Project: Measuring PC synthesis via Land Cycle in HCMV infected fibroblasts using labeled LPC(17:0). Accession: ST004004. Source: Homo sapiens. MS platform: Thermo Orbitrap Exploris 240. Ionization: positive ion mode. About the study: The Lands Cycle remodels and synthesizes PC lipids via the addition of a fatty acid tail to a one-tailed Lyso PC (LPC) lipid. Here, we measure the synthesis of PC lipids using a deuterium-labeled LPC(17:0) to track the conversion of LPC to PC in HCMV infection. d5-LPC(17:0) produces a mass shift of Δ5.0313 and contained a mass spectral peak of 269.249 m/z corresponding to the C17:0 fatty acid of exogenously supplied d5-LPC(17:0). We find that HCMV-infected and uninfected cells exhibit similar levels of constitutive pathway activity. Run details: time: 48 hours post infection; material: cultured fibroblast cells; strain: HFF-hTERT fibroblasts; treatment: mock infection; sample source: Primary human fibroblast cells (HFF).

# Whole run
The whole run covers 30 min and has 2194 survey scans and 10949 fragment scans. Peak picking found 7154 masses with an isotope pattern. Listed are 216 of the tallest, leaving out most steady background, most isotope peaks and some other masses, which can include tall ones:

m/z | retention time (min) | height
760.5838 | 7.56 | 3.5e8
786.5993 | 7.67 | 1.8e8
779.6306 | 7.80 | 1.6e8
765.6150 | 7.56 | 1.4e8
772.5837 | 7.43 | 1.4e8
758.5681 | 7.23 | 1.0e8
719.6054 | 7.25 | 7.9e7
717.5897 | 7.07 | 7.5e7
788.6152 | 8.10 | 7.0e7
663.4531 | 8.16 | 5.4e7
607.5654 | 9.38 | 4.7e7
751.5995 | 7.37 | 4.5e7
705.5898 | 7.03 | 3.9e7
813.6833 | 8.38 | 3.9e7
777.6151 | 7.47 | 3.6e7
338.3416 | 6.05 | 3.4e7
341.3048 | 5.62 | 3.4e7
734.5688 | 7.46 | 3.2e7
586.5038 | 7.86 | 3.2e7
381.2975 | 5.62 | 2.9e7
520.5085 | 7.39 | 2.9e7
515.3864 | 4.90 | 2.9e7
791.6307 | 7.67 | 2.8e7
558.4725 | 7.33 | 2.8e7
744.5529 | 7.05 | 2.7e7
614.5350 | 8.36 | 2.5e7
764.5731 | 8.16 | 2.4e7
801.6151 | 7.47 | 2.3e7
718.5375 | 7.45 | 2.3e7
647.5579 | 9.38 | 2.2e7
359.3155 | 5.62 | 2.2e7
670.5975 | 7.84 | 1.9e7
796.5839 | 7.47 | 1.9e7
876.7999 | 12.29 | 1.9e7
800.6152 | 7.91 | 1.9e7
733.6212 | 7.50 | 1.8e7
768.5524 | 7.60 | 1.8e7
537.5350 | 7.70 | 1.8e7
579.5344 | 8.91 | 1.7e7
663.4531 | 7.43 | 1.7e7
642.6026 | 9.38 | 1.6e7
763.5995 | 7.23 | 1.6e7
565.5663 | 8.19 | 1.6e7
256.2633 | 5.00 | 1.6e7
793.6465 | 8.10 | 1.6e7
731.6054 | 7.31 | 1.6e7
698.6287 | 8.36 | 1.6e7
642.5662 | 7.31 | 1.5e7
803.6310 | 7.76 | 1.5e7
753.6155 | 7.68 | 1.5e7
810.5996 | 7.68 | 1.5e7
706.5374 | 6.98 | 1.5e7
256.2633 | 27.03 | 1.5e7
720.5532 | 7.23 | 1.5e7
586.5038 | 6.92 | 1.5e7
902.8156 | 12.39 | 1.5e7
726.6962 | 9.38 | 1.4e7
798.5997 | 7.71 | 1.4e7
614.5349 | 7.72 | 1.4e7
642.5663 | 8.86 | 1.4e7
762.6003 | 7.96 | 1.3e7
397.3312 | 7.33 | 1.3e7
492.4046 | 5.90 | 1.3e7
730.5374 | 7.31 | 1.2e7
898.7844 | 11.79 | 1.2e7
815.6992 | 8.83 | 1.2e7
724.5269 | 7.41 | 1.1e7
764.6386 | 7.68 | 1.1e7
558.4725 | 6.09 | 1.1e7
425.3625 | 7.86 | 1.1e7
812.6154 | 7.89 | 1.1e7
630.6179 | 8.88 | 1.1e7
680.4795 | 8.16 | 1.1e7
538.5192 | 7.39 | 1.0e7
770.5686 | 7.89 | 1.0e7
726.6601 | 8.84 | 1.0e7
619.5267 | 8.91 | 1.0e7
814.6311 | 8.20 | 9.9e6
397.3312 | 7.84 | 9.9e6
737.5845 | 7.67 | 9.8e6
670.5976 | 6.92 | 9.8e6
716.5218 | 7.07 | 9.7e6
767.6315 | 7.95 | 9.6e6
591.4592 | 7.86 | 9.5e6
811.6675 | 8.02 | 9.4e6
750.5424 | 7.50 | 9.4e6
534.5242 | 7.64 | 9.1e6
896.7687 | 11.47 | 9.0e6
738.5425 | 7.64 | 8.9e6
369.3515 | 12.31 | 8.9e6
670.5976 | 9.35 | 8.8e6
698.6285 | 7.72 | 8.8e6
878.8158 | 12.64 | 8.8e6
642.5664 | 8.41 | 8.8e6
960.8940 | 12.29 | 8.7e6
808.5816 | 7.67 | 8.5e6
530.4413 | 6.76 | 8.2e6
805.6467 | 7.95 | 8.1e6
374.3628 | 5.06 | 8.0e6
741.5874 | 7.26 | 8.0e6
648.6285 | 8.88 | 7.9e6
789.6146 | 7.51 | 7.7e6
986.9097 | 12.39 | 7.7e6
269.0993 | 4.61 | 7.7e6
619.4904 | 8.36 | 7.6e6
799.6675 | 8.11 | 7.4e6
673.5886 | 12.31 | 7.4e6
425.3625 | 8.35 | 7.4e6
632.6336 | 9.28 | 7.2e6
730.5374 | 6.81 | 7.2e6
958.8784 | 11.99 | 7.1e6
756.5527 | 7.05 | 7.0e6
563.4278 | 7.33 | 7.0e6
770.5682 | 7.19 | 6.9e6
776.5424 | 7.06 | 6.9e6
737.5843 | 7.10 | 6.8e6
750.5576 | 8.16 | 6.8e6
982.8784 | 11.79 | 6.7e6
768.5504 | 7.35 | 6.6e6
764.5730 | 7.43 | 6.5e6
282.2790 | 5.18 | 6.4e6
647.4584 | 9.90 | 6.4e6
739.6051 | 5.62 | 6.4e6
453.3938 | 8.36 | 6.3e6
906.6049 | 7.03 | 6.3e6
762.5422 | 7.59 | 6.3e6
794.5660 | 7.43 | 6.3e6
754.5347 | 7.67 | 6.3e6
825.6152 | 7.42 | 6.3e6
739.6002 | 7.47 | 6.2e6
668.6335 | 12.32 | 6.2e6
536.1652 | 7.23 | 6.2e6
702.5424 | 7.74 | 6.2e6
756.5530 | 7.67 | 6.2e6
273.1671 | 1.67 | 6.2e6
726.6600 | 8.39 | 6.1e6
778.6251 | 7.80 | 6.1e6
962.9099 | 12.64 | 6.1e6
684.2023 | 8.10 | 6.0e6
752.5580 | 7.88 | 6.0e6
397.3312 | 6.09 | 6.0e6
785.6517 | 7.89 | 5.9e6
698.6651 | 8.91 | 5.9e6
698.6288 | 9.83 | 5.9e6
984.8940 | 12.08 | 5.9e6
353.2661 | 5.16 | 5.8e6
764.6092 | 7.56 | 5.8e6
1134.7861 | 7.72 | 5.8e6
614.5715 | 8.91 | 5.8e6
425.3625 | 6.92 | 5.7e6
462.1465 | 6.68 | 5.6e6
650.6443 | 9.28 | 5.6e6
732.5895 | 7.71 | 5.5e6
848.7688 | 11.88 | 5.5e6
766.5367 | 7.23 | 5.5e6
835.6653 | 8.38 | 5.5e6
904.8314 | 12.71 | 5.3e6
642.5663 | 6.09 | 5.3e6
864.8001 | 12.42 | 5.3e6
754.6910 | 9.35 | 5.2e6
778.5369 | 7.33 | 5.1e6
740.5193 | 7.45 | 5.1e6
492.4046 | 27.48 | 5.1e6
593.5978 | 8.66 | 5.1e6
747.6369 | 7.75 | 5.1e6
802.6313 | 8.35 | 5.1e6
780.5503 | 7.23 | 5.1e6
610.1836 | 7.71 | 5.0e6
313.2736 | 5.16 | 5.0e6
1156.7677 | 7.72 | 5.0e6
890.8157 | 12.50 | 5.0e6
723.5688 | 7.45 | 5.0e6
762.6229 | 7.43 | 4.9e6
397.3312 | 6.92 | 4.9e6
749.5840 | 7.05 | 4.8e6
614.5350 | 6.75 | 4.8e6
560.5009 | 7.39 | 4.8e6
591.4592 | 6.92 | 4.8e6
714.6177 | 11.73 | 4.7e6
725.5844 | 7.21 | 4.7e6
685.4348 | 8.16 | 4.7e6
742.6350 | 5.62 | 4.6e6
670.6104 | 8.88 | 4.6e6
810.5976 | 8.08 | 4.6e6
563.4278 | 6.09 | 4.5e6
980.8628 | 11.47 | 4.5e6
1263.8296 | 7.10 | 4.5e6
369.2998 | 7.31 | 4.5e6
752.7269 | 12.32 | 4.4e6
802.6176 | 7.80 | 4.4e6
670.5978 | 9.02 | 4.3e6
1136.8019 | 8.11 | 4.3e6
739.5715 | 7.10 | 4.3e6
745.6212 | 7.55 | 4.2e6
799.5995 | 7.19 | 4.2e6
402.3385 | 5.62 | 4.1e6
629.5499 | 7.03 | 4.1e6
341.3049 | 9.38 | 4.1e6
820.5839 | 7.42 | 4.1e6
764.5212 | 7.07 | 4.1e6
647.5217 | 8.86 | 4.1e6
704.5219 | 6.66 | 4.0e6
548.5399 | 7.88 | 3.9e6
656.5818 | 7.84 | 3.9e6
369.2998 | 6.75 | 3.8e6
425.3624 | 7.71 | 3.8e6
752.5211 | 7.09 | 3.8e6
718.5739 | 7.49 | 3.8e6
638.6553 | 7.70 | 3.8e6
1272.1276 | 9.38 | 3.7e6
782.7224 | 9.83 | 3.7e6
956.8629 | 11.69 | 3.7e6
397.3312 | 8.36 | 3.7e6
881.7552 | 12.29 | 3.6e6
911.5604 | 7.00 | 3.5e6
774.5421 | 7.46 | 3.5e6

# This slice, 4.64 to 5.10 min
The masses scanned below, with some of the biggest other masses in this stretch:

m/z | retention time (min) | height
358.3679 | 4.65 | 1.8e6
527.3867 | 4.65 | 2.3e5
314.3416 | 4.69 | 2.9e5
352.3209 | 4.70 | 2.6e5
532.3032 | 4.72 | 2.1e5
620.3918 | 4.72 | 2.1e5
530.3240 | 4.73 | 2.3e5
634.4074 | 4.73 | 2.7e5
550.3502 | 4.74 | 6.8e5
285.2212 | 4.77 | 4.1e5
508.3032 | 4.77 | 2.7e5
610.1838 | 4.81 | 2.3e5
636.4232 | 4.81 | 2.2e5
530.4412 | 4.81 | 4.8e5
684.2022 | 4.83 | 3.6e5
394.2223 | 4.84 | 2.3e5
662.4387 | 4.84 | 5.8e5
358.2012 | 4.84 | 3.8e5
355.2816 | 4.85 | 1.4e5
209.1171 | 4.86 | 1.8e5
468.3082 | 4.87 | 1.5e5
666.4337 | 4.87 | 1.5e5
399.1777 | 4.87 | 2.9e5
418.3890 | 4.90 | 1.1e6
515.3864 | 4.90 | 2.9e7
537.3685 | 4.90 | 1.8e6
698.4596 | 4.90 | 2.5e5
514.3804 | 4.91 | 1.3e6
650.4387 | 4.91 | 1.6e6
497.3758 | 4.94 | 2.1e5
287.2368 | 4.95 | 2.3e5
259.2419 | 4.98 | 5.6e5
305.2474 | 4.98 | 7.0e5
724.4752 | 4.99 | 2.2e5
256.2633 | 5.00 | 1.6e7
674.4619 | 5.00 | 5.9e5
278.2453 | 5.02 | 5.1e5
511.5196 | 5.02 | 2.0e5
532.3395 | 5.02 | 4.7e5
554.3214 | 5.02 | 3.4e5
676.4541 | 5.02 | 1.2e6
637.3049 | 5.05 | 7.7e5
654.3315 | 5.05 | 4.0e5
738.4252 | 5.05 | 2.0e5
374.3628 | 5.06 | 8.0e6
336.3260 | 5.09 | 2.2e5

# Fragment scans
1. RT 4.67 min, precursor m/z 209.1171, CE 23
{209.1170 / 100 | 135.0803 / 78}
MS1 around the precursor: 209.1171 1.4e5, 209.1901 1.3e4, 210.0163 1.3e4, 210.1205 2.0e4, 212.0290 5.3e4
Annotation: Ion formula probably C12H17O3+.
Peak assignments: 209.1170: precursor; 135.0803: C9H11O+ loss of C3H6O2

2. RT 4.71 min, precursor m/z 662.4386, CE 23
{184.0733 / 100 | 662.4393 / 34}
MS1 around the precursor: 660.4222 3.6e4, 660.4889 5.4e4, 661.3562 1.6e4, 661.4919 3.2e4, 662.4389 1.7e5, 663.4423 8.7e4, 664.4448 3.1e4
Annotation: Ion formula probably C34H65NO9P+.
Peak assignments: 662.4393: precursor; 184.0733: C5H15NO4P+

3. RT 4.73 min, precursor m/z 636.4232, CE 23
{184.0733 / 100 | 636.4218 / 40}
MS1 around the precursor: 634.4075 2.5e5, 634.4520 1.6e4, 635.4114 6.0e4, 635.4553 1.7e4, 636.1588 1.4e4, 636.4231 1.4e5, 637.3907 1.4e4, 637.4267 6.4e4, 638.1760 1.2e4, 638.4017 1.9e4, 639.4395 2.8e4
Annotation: Ion formula probably C32H63NO9P+.
Peak assignments: 636.4218: precursor; 184.0733: C5H15NO4P+
Possible structures for C32H63NO9P [M]+ (probability): CCCCCCCCCCCCCCCC(=O)OCCC(COP(=O)(O)OCC[N+](C)(C)C)OC(=O)CCCCCC=O: 16%; other: 84%

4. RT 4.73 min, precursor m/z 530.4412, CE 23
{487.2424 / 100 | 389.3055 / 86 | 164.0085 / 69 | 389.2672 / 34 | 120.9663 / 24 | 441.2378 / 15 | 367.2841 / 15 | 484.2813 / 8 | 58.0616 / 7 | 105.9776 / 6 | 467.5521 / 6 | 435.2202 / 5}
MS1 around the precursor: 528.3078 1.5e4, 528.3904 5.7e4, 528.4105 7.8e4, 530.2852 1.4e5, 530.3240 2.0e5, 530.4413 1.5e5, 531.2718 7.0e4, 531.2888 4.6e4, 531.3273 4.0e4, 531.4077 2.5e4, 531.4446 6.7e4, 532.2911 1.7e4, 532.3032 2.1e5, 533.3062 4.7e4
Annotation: Ion formula probably C30H60NO6+. This scan alone may not settle the call. Much of the strong signal is not assigned to this ion. The spectrum may be mixed.

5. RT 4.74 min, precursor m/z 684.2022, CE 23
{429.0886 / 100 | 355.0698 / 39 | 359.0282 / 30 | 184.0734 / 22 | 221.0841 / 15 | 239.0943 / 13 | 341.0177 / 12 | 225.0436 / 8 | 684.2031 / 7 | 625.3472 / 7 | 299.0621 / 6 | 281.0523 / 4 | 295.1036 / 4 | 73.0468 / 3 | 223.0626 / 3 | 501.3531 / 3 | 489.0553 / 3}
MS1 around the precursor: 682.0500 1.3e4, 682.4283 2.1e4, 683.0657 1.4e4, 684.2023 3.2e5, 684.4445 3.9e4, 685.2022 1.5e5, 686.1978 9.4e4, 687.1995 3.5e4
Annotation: Likely siloxane background ion.

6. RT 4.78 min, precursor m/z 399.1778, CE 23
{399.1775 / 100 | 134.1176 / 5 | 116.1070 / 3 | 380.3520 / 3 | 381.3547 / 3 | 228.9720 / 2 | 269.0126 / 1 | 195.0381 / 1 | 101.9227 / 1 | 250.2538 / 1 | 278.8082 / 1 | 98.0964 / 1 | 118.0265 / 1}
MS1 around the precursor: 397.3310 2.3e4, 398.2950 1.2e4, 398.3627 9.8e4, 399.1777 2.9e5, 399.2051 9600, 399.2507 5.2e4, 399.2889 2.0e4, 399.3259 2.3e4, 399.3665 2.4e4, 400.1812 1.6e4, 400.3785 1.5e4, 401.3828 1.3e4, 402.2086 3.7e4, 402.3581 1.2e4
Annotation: Ion formula probably C21H28NaO6+. Another ion of the same compound would help confirm this.

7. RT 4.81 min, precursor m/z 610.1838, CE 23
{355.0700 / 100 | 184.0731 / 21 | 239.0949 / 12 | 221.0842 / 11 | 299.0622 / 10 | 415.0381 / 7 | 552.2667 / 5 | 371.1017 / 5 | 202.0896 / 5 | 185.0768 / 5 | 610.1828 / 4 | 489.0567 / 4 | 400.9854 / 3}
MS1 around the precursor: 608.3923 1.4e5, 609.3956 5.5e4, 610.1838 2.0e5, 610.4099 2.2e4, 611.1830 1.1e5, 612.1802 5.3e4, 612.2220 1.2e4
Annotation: Likely siloxane background ion.

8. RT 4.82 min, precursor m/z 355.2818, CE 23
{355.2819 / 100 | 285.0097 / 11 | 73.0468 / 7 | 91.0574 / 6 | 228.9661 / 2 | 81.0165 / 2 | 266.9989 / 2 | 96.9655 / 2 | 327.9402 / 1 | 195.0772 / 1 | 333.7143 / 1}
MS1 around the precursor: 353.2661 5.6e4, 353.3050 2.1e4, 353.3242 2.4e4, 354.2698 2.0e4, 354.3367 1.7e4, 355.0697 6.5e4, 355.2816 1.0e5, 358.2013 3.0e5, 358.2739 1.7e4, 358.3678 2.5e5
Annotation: Likely siloxane background ion.

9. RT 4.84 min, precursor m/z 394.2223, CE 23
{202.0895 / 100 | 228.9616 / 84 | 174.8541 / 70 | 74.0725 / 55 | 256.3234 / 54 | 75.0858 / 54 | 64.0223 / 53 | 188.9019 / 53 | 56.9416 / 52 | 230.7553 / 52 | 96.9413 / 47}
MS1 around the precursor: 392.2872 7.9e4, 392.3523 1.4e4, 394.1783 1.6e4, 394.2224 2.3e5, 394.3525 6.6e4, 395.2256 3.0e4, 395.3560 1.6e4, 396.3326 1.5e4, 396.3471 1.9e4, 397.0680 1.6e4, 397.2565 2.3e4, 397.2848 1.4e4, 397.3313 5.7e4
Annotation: Ion formula probably C21H32NO6+. This scan alone may not settle the call. Much of the strong signal is not assigned to this ion.

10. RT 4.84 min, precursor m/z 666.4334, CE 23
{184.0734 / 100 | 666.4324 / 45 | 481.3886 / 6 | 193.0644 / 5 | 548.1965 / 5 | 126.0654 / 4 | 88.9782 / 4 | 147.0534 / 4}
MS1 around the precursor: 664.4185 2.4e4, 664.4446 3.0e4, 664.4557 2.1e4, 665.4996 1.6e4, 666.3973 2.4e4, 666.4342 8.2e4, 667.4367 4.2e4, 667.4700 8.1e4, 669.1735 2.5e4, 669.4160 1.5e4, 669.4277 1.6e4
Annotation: Ion formula probably C33H65NO10P+. Likely class: Glycerophospholipids.
Peak assignments: 666.4324: precursor; 481.3886: C29H53O5+ loss of C4H12NO5P; 193.0644: C14H9O+; 184.0734: C5H15NO4P+

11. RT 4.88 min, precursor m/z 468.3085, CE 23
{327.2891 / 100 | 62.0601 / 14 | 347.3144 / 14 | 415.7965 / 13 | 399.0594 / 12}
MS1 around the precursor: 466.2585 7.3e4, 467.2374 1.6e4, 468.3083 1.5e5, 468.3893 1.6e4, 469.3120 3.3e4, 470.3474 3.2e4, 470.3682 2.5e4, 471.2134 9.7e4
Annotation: [M+H]+ of LPE 17:0, C22H46NO7P (rule-based lipid annotation).
Peak assignments: 347.3144: C20H43O4+ loss of C2H4NO3P; 327.2891: C20H39O3+ loss of C2H8NO4P; 62.0601: C2H8NO+

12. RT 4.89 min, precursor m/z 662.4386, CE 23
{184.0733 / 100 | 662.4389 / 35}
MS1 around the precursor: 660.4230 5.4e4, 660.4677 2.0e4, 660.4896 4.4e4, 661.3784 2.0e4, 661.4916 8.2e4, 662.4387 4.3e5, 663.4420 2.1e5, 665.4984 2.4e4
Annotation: A weak lead: PS O-28:2, C34H64NO9P, [M+H]+.
Peak assignments: 662.4389: precursor; 184.0733: C5H15NO4P+

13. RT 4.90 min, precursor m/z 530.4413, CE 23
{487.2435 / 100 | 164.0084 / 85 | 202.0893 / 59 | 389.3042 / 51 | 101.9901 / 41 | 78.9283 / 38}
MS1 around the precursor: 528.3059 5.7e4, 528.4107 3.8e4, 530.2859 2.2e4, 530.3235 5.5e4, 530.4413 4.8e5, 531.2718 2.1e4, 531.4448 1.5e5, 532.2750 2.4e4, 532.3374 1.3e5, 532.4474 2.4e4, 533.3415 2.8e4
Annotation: Ion formula probably C30H60NO6+. This scan alone may not settle the call. Much of the strong signal is not assigned to this ion.

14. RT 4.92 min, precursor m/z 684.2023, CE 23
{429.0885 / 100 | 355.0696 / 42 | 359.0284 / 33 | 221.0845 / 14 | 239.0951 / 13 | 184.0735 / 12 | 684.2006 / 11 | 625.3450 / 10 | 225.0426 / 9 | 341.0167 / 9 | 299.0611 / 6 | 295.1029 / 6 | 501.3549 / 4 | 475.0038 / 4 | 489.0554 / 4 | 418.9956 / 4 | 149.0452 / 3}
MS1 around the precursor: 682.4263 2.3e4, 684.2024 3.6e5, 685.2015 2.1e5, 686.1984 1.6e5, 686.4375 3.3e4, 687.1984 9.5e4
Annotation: Likely siloxane background ion.

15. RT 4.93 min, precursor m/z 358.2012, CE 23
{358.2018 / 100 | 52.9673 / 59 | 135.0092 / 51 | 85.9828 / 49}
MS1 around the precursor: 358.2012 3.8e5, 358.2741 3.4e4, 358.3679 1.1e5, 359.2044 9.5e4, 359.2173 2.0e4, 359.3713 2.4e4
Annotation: Ion formula probably C21H28NO4+. This scan alone may not settle the call.

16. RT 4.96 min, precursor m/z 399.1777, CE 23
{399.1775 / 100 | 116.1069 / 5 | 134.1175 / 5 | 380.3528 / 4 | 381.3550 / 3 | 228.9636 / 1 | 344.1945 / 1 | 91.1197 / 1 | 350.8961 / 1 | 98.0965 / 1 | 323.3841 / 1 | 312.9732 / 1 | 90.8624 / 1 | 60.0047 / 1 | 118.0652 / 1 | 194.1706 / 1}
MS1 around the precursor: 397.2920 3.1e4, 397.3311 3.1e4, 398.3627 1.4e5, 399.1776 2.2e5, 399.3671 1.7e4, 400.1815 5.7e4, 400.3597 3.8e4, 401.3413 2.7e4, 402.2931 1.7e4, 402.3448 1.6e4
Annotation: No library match. No formula scored well.

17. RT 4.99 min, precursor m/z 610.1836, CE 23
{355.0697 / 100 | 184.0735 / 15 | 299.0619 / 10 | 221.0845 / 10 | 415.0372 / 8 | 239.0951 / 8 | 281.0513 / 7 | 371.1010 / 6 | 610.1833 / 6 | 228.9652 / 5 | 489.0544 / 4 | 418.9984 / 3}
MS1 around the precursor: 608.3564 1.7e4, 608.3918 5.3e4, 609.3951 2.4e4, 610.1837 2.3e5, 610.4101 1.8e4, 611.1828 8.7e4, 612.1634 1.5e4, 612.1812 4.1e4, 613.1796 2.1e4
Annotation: Likely siloxane background ion.

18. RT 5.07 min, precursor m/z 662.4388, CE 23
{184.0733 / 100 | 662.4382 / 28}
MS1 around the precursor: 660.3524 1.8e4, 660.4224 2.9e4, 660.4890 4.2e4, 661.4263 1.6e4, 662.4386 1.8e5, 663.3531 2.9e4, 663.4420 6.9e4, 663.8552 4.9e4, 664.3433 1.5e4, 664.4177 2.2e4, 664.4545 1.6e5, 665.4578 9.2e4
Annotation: Ion C34H65NO9P+, likely [M+H-H2O]+ of C34H66NO10P; structure open.
Peak assignments: 662.4382: precursor; 184.0733: C5H15NO4P+

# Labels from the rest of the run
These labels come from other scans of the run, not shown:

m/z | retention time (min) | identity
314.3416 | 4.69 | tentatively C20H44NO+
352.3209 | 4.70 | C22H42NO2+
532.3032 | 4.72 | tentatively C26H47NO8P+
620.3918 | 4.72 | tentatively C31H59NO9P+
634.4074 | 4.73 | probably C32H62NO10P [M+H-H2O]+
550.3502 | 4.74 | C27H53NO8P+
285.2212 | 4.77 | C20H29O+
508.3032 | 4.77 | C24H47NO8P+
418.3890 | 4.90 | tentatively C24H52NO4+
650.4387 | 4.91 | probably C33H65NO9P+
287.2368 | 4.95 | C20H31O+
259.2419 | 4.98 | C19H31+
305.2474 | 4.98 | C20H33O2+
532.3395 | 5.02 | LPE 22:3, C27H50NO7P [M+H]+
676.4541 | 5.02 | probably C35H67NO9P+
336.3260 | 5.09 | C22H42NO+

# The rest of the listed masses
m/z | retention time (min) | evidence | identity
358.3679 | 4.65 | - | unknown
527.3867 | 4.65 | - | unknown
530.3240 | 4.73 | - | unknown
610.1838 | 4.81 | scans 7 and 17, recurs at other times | probably a siloxane background ion (perhaps background, or a peak's tail)
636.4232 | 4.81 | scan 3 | tentatively C32H63NO9P+
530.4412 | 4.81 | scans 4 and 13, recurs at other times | tentatively C30H60NO6+ (the spectrum may be mixed) (perhaps background, or a peak's tail)
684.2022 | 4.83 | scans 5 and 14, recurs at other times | probably a siloxane background ion (perhaps background, or a peak's tail)
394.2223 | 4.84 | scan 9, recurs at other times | tentatively C21H32NO6+ (the spectrum may be mixed) (perhaps background, or a peak's tail)
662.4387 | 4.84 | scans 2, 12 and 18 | tentatively PS O-28:2, C34H64NO9P [M+H]+
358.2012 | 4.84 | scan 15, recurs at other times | tentatively C21H28NO4+ (perhaps background, or a peak's tail)
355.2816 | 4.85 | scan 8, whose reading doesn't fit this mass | unknown
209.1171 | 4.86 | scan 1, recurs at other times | tentatively C12H17O3+ (perhaps background, or a peak's tail)
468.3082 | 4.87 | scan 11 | LPE 17:0, C22H46NO7P [M+H]+
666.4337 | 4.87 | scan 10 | tentatively C33H65NO10P+
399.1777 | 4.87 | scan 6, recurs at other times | tentatively C21H28NaO6+ (perhaps background, or a peak's tail)
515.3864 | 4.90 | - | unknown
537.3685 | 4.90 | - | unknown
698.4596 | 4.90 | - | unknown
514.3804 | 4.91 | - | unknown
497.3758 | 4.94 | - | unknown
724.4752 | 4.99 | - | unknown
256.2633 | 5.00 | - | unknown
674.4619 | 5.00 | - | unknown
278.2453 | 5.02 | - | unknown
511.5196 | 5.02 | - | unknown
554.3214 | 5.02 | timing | probably [M+Na]+ of the molecule that gives 532.3395 (LPE 22:3)
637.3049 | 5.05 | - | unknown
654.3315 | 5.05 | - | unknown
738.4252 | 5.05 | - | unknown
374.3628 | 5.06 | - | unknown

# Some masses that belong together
- At 5.02 min, 2 masses probably come from one molecule, LPE 22:3 (C27H50NO7P): 532.3395 [M+H]+ and 554.3214 [M+Na]+.